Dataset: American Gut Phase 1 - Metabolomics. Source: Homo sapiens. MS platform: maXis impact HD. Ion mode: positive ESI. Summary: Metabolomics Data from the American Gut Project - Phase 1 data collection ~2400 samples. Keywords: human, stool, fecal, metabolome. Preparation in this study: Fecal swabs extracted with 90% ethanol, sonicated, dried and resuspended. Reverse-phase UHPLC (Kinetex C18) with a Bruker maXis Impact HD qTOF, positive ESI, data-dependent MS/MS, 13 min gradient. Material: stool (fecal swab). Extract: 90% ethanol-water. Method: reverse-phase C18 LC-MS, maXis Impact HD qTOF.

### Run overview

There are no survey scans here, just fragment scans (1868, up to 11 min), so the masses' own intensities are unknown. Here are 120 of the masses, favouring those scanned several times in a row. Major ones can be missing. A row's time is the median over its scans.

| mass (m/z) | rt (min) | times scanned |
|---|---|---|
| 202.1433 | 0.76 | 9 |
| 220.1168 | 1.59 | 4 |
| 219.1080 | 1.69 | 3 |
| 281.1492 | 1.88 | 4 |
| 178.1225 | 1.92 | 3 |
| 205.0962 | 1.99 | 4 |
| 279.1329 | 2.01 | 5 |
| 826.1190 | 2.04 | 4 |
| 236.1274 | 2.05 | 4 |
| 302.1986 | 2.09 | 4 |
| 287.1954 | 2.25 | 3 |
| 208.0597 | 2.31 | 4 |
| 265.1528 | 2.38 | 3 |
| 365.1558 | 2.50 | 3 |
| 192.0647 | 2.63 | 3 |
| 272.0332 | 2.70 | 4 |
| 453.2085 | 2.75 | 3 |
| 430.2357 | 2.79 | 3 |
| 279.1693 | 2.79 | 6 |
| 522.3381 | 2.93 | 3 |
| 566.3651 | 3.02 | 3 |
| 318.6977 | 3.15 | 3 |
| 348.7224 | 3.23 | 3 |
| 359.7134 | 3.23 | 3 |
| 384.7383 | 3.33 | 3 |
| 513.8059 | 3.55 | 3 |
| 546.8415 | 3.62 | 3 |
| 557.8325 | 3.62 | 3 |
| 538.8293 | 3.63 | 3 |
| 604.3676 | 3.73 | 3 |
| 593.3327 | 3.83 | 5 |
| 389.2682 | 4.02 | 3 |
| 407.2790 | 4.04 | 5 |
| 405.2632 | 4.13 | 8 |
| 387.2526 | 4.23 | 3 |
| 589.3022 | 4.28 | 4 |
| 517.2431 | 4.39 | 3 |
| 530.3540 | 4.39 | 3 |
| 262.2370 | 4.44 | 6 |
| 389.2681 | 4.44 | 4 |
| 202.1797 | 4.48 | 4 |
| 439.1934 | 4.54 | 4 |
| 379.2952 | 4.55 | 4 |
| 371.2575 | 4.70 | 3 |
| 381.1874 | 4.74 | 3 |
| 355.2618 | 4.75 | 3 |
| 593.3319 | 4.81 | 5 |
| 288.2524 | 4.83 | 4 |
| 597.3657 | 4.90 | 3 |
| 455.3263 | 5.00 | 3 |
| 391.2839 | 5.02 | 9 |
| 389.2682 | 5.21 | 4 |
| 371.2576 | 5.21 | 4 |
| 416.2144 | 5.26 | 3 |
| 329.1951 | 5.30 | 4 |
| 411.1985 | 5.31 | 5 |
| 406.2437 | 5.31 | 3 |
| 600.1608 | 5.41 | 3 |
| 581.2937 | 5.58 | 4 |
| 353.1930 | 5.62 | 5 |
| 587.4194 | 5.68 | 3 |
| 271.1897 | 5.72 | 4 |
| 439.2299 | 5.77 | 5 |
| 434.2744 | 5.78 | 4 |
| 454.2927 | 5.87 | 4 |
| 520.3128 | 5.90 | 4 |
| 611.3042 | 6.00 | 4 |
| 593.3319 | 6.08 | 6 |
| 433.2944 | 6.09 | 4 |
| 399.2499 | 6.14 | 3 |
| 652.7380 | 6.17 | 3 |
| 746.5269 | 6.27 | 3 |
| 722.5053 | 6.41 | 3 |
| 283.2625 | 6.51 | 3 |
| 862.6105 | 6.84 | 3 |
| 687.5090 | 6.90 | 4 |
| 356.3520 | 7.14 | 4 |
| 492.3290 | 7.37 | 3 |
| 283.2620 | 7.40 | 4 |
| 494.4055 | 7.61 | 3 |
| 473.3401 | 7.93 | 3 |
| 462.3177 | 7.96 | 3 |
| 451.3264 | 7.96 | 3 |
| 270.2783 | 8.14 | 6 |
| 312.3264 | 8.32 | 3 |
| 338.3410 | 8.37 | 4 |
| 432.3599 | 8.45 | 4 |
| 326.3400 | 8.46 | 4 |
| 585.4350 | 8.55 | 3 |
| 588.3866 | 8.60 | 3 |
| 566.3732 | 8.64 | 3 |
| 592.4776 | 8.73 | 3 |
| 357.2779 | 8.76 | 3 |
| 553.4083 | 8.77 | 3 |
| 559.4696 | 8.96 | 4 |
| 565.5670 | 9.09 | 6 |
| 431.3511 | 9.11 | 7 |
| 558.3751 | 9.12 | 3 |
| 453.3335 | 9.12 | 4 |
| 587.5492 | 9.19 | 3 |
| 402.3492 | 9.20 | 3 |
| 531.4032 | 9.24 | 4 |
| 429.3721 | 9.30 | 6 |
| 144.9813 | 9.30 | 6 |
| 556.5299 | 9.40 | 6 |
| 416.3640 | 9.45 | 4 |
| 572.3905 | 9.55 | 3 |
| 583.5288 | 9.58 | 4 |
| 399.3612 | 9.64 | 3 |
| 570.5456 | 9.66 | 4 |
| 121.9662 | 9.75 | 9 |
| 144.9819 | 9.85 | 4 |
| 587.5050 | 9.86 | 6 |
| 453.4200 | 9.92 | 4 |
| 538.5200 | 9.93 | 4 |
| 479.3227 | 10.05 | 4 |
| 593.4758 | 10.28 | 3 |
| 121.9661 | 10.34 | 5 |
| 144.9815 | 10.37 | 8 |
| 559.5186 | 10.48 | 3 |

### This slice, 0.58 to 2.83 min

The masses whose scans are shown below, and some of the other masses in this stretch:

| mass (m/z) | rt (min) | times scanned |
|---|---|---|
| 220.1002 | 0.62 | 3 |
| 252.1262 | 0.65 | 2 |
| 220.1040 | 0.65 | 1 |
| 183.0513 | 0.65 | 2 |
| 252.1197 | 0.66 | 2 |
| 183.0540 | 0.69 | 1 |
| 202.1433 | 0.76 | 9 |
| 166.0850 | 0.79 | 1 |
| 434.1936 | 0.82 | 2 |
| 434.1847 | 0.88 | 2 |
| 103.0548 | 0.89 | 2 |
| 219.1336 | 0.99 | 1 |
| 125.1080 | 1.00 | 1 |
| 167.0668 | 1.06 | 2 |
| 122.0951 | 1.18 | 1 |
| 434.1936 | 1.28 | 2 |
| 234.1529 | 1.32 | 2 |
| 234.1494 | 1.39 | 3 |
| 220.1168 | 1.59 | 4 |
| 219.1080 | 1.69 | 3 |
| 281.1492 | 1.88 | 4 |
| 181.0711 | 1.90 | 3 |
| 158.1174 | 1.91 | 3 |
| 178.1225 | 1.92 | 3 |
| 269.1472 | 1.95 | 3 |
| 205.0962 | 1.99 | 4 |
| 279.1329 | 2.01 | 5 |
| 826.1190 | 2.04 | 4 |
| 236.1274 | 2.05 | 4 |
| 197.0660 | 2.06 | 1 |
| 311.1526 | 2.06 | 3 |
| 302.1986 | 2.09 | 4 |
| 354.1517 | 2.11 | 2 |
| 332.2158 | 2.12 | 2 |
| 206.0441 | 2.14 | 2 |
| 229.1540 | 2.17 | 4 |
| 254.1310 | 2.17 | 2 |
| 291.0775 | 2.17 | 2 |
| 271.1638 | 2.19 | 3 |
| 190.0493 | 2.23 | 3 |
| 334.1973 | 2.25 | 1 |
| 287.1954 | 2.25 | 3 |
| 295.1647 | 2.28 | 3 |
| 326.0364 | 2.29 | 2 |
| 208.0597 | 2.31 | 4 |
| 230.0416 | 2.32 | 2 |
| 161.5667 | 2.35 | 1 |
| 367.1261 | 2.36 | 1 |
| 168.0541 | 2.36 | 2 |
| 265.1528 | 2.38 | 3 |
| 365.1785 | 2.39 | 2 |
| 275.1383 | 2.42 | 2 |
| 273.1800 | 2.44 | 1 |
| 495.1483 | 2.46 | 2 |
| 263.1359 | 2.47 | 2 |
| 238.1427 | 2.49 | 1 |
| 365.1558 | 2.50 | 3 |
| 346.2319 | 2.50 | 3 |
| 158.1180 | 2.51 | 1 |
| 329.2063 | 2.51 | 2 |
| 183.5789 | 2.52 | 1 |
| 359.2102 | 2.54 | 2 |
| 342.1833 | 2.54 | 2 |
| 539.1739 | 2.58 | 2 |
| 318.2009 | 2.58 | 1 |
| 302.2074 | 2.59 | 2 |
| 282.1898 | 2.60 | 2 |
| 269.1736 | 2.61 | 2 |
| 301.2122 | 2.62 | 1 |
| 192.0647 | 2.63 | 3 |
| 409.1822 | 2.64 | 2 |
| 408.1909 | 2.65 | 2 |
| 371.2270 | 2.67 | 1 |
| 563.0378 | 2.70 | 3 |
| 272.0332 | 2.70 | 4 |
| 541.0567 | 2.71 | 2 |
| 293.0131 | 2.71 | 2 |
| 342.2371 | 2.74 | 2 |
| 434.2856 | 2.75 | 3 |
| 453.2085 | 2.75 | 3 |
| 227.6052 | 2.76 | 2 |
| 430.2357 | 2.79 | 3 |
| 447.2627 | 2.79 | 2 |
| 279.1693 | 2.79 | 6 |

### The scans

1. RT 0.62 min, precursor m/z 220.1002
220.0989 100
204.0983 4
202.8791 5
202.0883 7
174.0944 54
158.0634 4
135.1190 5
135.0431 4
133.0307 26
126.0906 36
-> Likely formula C9H17NO3S ([M+H]+, ion C9H18NO3S+). Estimated probability 0.96.
Peaks: m/z 126.0906 C7H12NO+ (loss of C2H6O2S); m/z 133.0307 C5H9O2S+ (loss of C4H9NO); m/z 158.0634 C7H12NOS+ (loss of C2H6O2); m/z 174.0944 C8H16NOS+ (loss of CH2O2); m/z 202.0883 C9H16NO2S+ (loss of H2O); m/z 220.0989 C9H18NO3S+ (precursor)
Candidates for C9H17NO3S [M+H]+, with the chance of each: Met-C4:0, CCCC(=O)NC(CCSC)C(=O)O: 4%; 2-(2-methylpropanoylamino)-4-methylsulfanylbutanoic acid, CSCCC(NC(=O)C(C)C)C(=O)O (in silico): 4%; 4-methylsulfanyl-2-(2-oxobutylamino)butanoic acid, CCC(=O)CNC(CCSC)C(=O)O: 3%; other: 89%

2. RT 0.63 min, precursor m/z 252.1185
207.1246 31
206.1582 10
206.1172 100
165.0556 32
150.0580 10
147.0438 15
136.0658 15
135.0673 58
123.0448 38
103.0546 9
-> Fragments with one fitting formula: 103.0546 C8H7+. No confident formula. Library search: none.

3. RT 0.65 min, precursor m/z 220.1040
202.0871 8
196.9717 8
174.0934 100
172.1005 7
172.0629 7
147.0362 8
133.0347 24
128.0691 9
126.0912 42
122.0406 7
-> Fragments with one fitting formula: 126.0912 C7H12NO+. No confident formula. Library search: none.

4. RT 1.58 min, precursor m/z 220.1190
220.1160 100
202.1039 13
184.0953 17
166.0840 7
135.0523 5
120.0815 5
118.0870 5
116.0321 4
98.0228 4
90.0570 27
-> No confident formula. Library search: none.

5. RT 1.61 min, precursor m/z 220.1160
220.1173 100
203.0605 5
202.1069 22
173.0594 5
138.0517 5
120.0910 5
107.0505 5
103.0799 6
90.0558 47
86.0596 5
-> Ion formula C9H18NO5+; adduct and structure open. A better scan would help confirm this.

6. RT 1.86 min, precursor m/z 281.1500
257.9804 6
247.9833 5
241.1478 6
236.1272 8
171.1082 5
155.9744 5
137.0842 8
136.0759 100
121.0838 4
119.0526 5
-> Likely formula C14H20N2O4 ([M+H]+, ion C14H21N2O4+). Estimated probability 0.87.
Peaks: m/z 136.0759 C8H10NO+; m/z 236.1272 C13H18NO3+ (loss of CH3NO)

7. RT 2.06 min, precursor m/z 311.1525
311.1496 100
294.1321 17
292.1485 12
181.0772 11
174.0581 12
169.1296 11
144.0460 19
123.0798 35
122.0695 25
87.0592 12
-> No confident formula. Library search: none.

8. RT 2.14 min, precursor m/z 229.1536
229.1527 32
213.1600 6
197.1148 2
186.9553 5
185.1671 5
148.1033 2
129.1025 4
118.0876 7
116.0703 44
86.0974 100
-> Likely formula C11H20N2O3 ([M+H]+, ion C11H21N2O3+).

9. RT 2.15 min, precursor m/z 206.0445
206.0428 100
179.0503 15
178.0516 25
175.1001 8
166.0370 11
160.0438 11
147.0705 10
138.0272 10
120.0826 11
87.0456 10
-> Ion formula C10H8NO4+; adduct and structure open. A better scan would help confirm this.

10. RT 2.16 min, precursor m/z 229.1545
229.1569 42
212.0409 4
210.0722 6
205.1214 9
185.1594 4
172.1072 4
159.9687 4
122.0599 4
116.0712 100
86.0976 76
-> Likely formula C11H20N2O3 ([M+H]+, ion C11H21N2O3+). A better scan would help confirm this. Estimated probability 0.93.
Peaks: m/z 116.0712 C5H10NO2+
Candidates for C11H20N2O3 [M+H]+, with the chance of each: H-Ile-Pro-OH, CCC(C)C(N)C(=O)N1CCCC1C(=O)O: 8%; Leucylproline, CC(C)CC(N)C(=O)N1CCCC1C(=O)O: 5%; other: 87%

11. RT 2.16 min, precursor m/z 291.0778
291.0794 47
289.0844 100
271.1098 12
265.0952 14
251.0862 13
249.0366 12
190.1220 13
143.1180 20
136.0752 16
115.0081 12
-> Fragments with one fitting formula: 143.1180 C7H15N2O+. No confident formula. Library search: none.

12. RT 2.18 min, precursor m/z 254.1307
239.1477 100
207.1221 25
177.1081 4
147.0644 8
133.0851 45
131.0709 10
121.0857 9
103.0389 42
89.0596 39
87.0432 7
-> No confident formula. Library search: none.

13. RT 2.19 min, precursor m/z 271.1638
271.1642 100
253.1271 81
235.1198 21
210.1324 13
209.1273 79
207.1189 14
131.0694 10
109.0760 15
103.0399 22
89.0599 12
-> Fragments with one fitting formula: 109.0760 C6H9N2+, 89.0599 C4H9O2+. No confident formula. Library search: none.

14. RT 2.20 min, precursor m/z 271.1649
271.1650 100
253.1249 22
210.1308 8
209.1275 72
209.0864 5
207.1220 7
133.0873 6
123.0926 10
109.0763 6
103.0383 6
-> Fragments with one fitting formula: 109.0763 C6H9N2+, 103.0383 C4H7O3+. No confident formula. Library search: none.

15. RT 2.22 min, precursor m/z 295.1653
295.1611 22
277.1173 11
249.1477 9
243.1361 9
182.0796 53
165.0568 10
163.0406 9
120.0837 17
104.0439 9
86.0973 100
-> Ion formula C15H23N2O4+; adduct and structure open. A better scan would help confirm this.

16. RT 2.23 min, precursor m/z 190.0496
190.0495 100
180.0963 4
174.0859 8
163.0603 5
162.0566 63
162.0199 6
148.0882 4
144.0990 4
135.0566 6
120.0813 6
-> Ion formula C10H8NO3+; adduct and structure open. A better scan would help confirm this.

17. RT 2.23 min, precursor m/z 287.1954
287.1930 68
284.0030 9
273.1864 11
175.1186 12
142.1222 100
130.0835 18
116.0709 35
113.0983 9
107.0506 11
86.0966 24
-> Fragments with one fitting formula: 116.0709 C5H10NO2+, 86.0966 C5H12N+. Ranked ion formulas (unconfirmed): C14H27N2O4+, score 0.25. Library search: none.

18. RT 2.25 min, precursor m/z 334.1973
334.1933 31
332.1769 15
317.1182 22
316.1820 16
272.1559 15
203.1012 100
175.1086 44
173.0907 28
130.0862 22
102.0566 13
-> Best ion formula, uncertain: C17H29NNaO4+. Another ion of the same compound would help confirm this. Much of the strong signal is not assigned to this ion.

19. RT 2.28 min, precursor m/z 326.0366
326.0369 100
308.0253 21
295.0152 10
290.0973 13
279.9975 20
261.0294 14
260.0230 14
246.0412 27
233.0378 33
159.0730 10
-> Likely Urothion, CSc1c(C(O)CO)sc2nc3nc(N)[nH]c(=O)c3nc12 (C11H11N5O3S2, [M+H]+).

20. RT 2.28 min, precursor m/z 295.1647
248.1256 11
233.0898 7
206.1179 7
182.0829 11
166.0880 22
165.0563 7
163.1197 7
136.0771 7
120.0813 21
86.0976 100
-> Ion formula C15H23N2O4+; adduct and structure open.

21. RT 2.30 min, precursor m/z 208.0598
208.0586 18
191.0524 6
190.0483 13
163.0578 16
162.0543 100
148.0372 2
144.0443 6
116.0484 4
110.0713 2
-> Likely formula C10H9NO4 ([M+H]+, ion C10H10NO4+). A better scan would help confirm this. Estimated probability 0.92.
Peaks: m/z 144.0443 C9H6NO+ (loss of CH2O2 + H2O); m/z 162.0543 C9H8NO2+ (loss of CH2O2); m/z 190.0483 C10H8NO3+ (loss of H2O); m/z 208.0586 C10H10NO4+ (precursor)
Candidates for C10H9NO4 [M+H]+, with the chance of each: 2-(6-hydroxy-2-oxo-1,3-dihydroindol-3-yl)acetic acid, O=C(O)CC1C(=O)Nc2cc(O)ccc21: 15%; 2-(5-hydroxy-2-oxo-1,3-dihydroindol-3-yl)acetic acid, O=C(O)CC1C(=O)Nc2ccc(O)cc21 (in silico): 6%; other: 79%

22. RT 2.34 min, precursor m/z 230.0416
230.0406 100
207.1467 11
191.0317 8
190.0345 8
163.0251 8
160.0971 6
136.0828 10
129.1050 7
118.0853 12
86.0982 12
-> Elutes with scan 21, and together they fit one molecule, C10H9NO4, as [M+H]+ there and [M+Na]+ here. The ion is then C10H9NNaO4+.

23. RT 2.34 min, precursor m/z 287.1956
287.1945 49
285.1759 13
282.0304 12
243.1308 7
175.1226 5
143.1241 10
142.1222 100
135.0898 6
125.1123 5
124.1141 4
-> Likely formula C14H26N2O4 ([M+H]+, ion C14H27N2O4+). Estimated probability 0.81.
Peaks: m/z 142.1222 C8H16NO+; m/z 175.1226 C11H15N2+; m/z 287.1945 C14H27N2O4+ (precursor)

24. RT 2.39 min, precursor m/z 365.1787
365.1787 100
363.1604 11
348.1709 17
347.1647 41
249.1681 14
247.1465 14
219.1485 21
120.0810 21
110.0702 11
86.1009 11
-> Fragments with one fitting formula: 120.0810 C8H10N+, 110.0702 C5H8N3+. No confident formula. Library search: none.

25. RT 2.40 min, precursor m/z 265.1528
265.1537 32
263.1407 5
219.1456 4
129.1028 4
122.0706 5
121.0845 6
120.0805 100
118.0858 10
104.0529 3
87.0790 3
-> Likely formula C14H20N2O3 ([M+H]+, ion C14H21N2O3+). A better scan would help confirm this. Estimated probability 0.88.
Peaks: m/z 118.0858 C5H12NO2+; m/z 120.0805 C8H10N+; m/z 129.1028 C6H13N2O+; m/z 265.1537 C14H21N2O3+ (precursor)

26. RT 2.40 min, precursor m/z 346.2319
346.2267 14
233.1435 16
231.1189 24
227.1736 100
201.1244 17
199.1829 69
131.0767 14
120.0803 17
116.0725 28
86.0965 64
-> Fragments with one fitting formula: 120.0803 C8H10N+, 86.0965 C5H12N+. No confident formula. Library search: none.

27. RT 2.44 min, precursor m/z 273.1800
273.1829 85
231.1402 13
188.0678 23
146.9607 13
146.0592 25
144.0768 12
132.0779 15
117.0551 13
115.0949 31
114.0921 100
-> Fragments with one fitting formula: 117.0551 C5H9O3+. No confident formula. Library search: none.

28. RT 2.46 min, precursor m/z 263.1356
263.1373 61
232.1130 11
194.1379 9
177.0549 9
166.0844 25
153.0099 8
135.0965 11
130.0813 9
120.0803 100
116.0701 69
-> Fragments with one fitting formula: 120.0803 C8H10N+, 116.0701 C5H10NO2+. No confident formula. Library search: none.

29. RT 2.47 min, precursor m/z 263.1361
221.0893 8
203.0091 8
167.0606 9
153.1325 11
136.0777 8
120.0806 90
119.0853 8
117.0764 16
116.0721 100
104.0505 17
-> Fragments with one fitting formula: 120.0806 C8H10N+, 119.0853 C9H11+. No confident formula. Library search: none.

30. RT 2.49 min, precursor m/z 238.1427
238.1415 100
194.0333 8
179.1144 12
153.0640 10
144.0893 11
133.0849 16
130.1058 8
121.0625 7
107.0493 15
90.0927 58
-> Best ion formula, uncertain: C13H20NO3+. A better scan would help confirm this.

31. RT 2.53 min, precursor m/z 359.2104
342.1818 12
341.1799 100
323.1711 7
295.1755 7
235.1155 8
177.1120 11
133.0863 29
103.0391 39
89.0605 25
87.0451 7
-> Likely magnesium adduct ion: MgC17H35O4S+. Estimated probability 0.81.

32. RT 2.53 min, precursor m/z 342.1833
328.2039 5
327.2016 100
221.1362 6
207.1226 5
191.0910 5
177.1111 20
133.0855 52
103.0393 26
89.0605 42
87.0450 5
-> Likely magnesium adduct ion: MgC18H28N3S+. Estimated probability 0.64.

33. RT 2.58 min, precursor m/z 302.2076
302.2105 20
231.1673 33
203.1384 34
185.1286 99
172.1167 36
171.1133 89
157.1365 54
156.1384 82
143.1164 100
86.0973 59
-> Fragments with one fitting formula: 156.1384 C9H18NO+. No confident formula. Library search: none.

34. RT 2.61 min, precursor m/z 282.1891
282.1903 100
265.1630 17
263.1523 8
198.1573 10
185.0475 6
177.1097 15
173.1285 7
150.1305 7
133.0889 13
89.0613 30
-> Best ion formula, uncertain: C12H28NO6+. A better scan would help confirm this.

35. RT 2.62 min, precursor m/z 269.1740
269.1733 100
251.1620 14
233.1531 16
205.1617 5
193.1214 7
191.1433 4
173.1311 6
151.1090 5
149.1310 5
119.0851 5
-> Precursor loses H2O to 251.1620, 2 H2O to 233.1531. Fragments with one fitting formula: 119.0851 C9H11+. No confident formula. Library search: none.

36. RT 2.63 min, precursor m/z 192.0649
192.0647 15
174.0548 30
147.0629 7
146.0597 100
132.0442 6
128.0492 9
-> Likely (2-oxo-2,3-dihydro-1H-indol-3-yl)acetic acid, O=C(O)CC1C(O)=Nc2ccccc21 (C10H9NO3, [M+H]+). Estimated probability 0.78.
Peaks: m/z 128.0492 C9H6N+ (loss of CH2O2 + H2O); m/z 132.0442 C8H6NO+ (piece *C1C(O)=Nc2ccccc21); m/z 146.0597 C9H8NO+ (loss of CH2O2); m/z 174.0548 C10H8NO2+ (loss of H2O); m/z 192.0647 C10H10NO3+ (precursor)
Candidates for C10H9NO3 [M+H]+, with the chance of each: (2-oxo-2,3-dihydro-1H-indol-3-yl)acetic acid, O=C(O)CC1C(O)=Nc2ccccc21: 78%; 4-hydroxy-1,2-dihydroquinoline-2-carboxylic acid, O=C(O)C1C=C(O)c2ccccc2N1: 3%; other: 19%

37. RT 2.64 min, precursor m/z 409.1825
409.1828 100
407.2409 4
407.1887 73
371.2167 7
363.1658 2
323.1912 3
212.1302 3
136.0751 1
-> Ion formula C16H34KO9+; adduct and structure open. Another ion of the same compound would help confirm this.

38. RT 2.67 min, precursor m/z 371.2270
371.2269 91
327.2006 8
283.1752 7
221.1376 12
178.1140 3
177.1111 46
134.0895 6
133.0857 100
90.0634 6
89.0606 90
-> C16H34O9, seen as [M+H]+; assigned to Octaethylene glycol, OCCOCCOCCOCCOCCOCCOCCOCCO. Estimated probability 0.90. Class: Organooxygen compounds.
Peaks: m/z 133.0857 C6H13O3+ (piece *CCOCCOCCO); m/z 177.1111 C8H17O4+ (piece *CCOCCOCCOCCO); m/z 221.1376 C10H21O5+ (piece *CCOCCOCCOCCOCCO); m/z 283.1752 C12H27O7+ (piece *OCCOCCOCCOCCOCCOCCO); m/z 327.2006 C14H31O8+ (loss of C2H4O); m/z 371.2269 C16H35O9+ (precursor)
Candidates for C16H34O9 [M+H]+, with the chance of each: Octaethylene glycol, OCCOCCOCCOCCOCCOCCOCCOCCO: 90%; other: 10%

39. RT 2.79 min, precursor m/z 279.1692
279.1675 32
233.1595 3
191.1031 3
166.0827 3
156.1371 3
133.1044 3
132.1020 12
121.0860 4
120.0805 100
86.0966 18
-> Level 3: C15H22N2O3 | [M+H]+ | H-Phe-Leu-OH or isomer | CC(C)CC(NC(=O)C(N)Cc1ccccc1)C(=O)O Could also be Phenylalanylisoleucine (CCC(C)C(NC(=O)C(N)Cc1ccccc1)C(=O)O).
Peaks: m/z 86.0966 C5H12N+; m/z 120.0805 C8H10N+; m/z 132.1020 C6H14NO2+; m/z 279.1675 C15H23N2O3+ (precursor)

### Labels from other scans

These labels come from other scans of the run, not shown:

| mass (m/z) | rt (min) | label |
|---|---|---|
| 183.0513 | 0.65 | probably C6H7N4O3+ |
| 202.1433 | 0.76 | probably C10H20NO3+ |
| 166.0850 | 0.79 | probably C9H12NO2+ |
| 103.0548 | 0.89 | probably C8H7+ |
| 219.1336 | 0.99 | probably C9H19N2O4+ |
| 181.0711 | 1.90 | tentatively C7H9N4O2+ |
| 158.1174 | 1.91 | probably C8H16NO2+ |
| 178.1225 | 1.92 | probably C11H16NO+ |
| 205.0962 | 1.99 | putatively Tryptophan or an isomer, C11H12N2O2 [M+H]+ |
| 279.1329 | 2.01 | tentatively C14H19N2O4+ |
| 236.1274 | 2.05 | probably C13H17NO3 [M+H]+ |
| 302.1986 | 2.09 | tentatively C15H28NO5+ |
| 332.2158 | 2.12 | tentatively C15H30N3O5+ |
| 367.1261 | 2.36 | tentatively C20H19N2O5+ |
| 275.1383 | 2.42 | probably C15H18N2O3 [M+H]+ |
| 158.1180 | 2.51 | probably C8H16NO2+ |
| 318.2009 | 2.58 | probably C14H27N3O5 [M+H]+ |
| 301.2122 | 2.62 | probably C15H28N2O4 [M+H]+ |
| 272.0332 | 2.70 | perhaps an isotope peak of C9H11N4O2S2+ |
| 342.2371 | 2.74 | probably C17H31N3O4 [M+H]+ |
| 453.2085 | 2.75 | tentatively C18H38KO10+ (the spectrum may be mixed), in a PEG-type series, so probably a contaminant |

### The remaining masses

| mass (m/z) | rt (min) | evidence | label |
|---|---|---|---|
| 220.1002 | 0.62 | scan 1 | probably C9H17NO3S [M+H]+ |
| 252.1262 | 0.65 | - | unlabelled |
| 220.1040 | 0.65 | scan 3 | unlabelled |
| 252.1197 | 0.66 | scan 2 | unlabelled |
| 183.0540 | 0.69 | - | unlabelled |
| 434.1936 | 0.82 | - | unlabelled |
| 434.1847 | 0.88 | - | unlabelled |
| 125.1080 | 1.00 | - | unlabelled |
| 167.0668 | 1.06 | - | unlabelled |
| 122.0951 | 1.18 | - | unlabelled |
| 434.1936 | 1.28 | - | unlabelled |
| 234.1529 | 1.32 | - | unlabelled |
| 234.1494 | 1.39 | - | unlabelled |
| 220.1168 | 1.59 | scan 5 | probably C9H18NO5+ |
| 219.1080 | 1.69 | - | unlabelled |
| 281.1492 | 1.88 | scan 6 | probably C14H20N2O4 [M+H]+ |
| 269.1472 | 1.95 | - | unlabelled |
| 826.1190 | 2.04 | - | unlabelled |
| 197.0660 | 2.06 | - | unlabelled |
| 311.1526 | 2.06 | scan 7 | unlabelled |
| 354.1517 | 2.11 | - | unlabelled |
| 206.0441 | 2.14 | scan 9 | probably C10H8NO4+ |
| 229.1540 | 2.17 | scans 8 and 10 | probably C11H20N2O3 [M+H]+ |
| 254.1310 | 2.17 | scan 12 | unlabelled |
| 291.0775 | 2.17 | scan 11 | unlabelled |
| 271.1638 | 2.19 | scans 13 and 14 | unlabelled |
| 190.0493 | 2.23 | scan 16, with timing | probably [M+H-H2O]+ of the molecule that gives 208.0597 (C10H9NO4) |
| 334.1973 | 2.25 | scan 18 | tentatively C17H29NNaO4+ (the spectrum may be mixed) |
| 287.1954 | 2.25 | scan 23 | probably C14H26N2O4 [M+H]+ |
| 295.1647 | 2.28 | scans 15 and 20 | probably C15H23N2O4+ |
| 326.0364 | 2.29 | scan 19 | likely Urothion, C11H11N5O3S2 [M+H]+ |
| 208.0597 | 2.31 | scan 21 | probably C10H9NO4 [M+H]+ |
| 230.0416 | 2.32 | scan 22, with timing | probably [M+Na]+ of the molecule that gives 208.0597 (C10H9NO4) |
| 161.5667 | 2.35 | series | probably a PEG-type polymer or detergent, in a series 44.026 Da apart in neutral mass |
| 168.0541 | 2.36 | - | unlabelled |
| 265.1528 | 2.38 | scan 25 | probably C14H20N2O3 [M+H]+ |
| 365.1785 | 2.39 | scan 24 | unlabelled |
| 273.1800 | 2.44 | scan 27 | unlabelled |
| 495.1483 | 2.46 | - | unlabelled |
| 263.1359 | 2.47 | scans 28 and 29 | unlabelled |
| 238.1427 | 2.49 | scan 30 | tentatively C13H20NO3+ |
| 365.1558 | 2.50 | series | probably a PEG-type polymer or detergent, in a series 44.026 Da apart in neutral mass |
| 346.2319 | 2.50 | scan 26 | unlabelled |
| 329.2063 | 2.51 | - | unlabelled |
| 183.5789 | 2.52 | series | probably a PEG-type polymer or detergent, in a series 44.026 Da apart in neutral mass |
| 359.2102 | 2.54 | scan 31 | probably a magnesium adduct ion, in a PEG-type series, so probably a contaminant |
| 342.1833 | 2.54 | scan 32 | probably a magnesium adduct ion |
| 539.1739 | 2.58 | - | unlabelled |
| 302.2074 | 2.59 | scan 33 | unlabelled |
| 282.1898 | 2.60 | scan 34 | tentatively C12H28NO6+ |
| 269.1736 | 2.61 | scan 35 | unlabelled |
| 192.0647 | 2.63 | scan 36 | likely (2-oxo-2,3-dihydro-1H-indol-3-yl)acetic acid, C10H9NO3 [M+H]+ |
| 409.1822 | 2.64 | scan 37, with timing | probably [M+K]+ of the molecule that gives 371.2270 (Octaethylene glycol), usually a lab contaminant |
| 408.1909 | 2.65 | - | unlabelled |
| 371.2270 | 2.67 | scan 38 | Octaethylene glycol, C16H34O9 [M+H]+, usually a lab contaminant |
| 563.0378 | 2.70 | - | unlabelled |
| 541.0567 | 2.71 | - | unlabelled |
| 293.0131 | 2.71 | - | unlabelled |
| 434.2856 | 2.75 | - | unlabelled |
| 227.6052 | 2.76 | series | probably a PEG-type polymer or detergent, in a series 44.026 Da apart in neutral mass |
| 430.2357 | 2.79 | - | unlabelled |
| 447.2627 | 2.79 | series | probably a PEG-type polymer or detergent, in a series 44.026 Da apart in neutral mass |
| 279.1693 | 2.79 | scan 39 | tentatively H-Phe-Leu-OH or an isomer, C15H22N2O3 [M+H]+ |

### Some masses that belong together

- At 2.31 min, 3 masses probably come from one molecule, C10H9NO4: 208.0597 [M+H]+, 230.0416 [M+Na]+ and 190.0493 [M+H-H2O]+.
- At 2.67 min, 2 masses probably come from one molecule, Octaethylene glycol (C16H34O9), usually a lab contaminant: 371.2270 [M+H]+ and 409.1822 [M+K]+.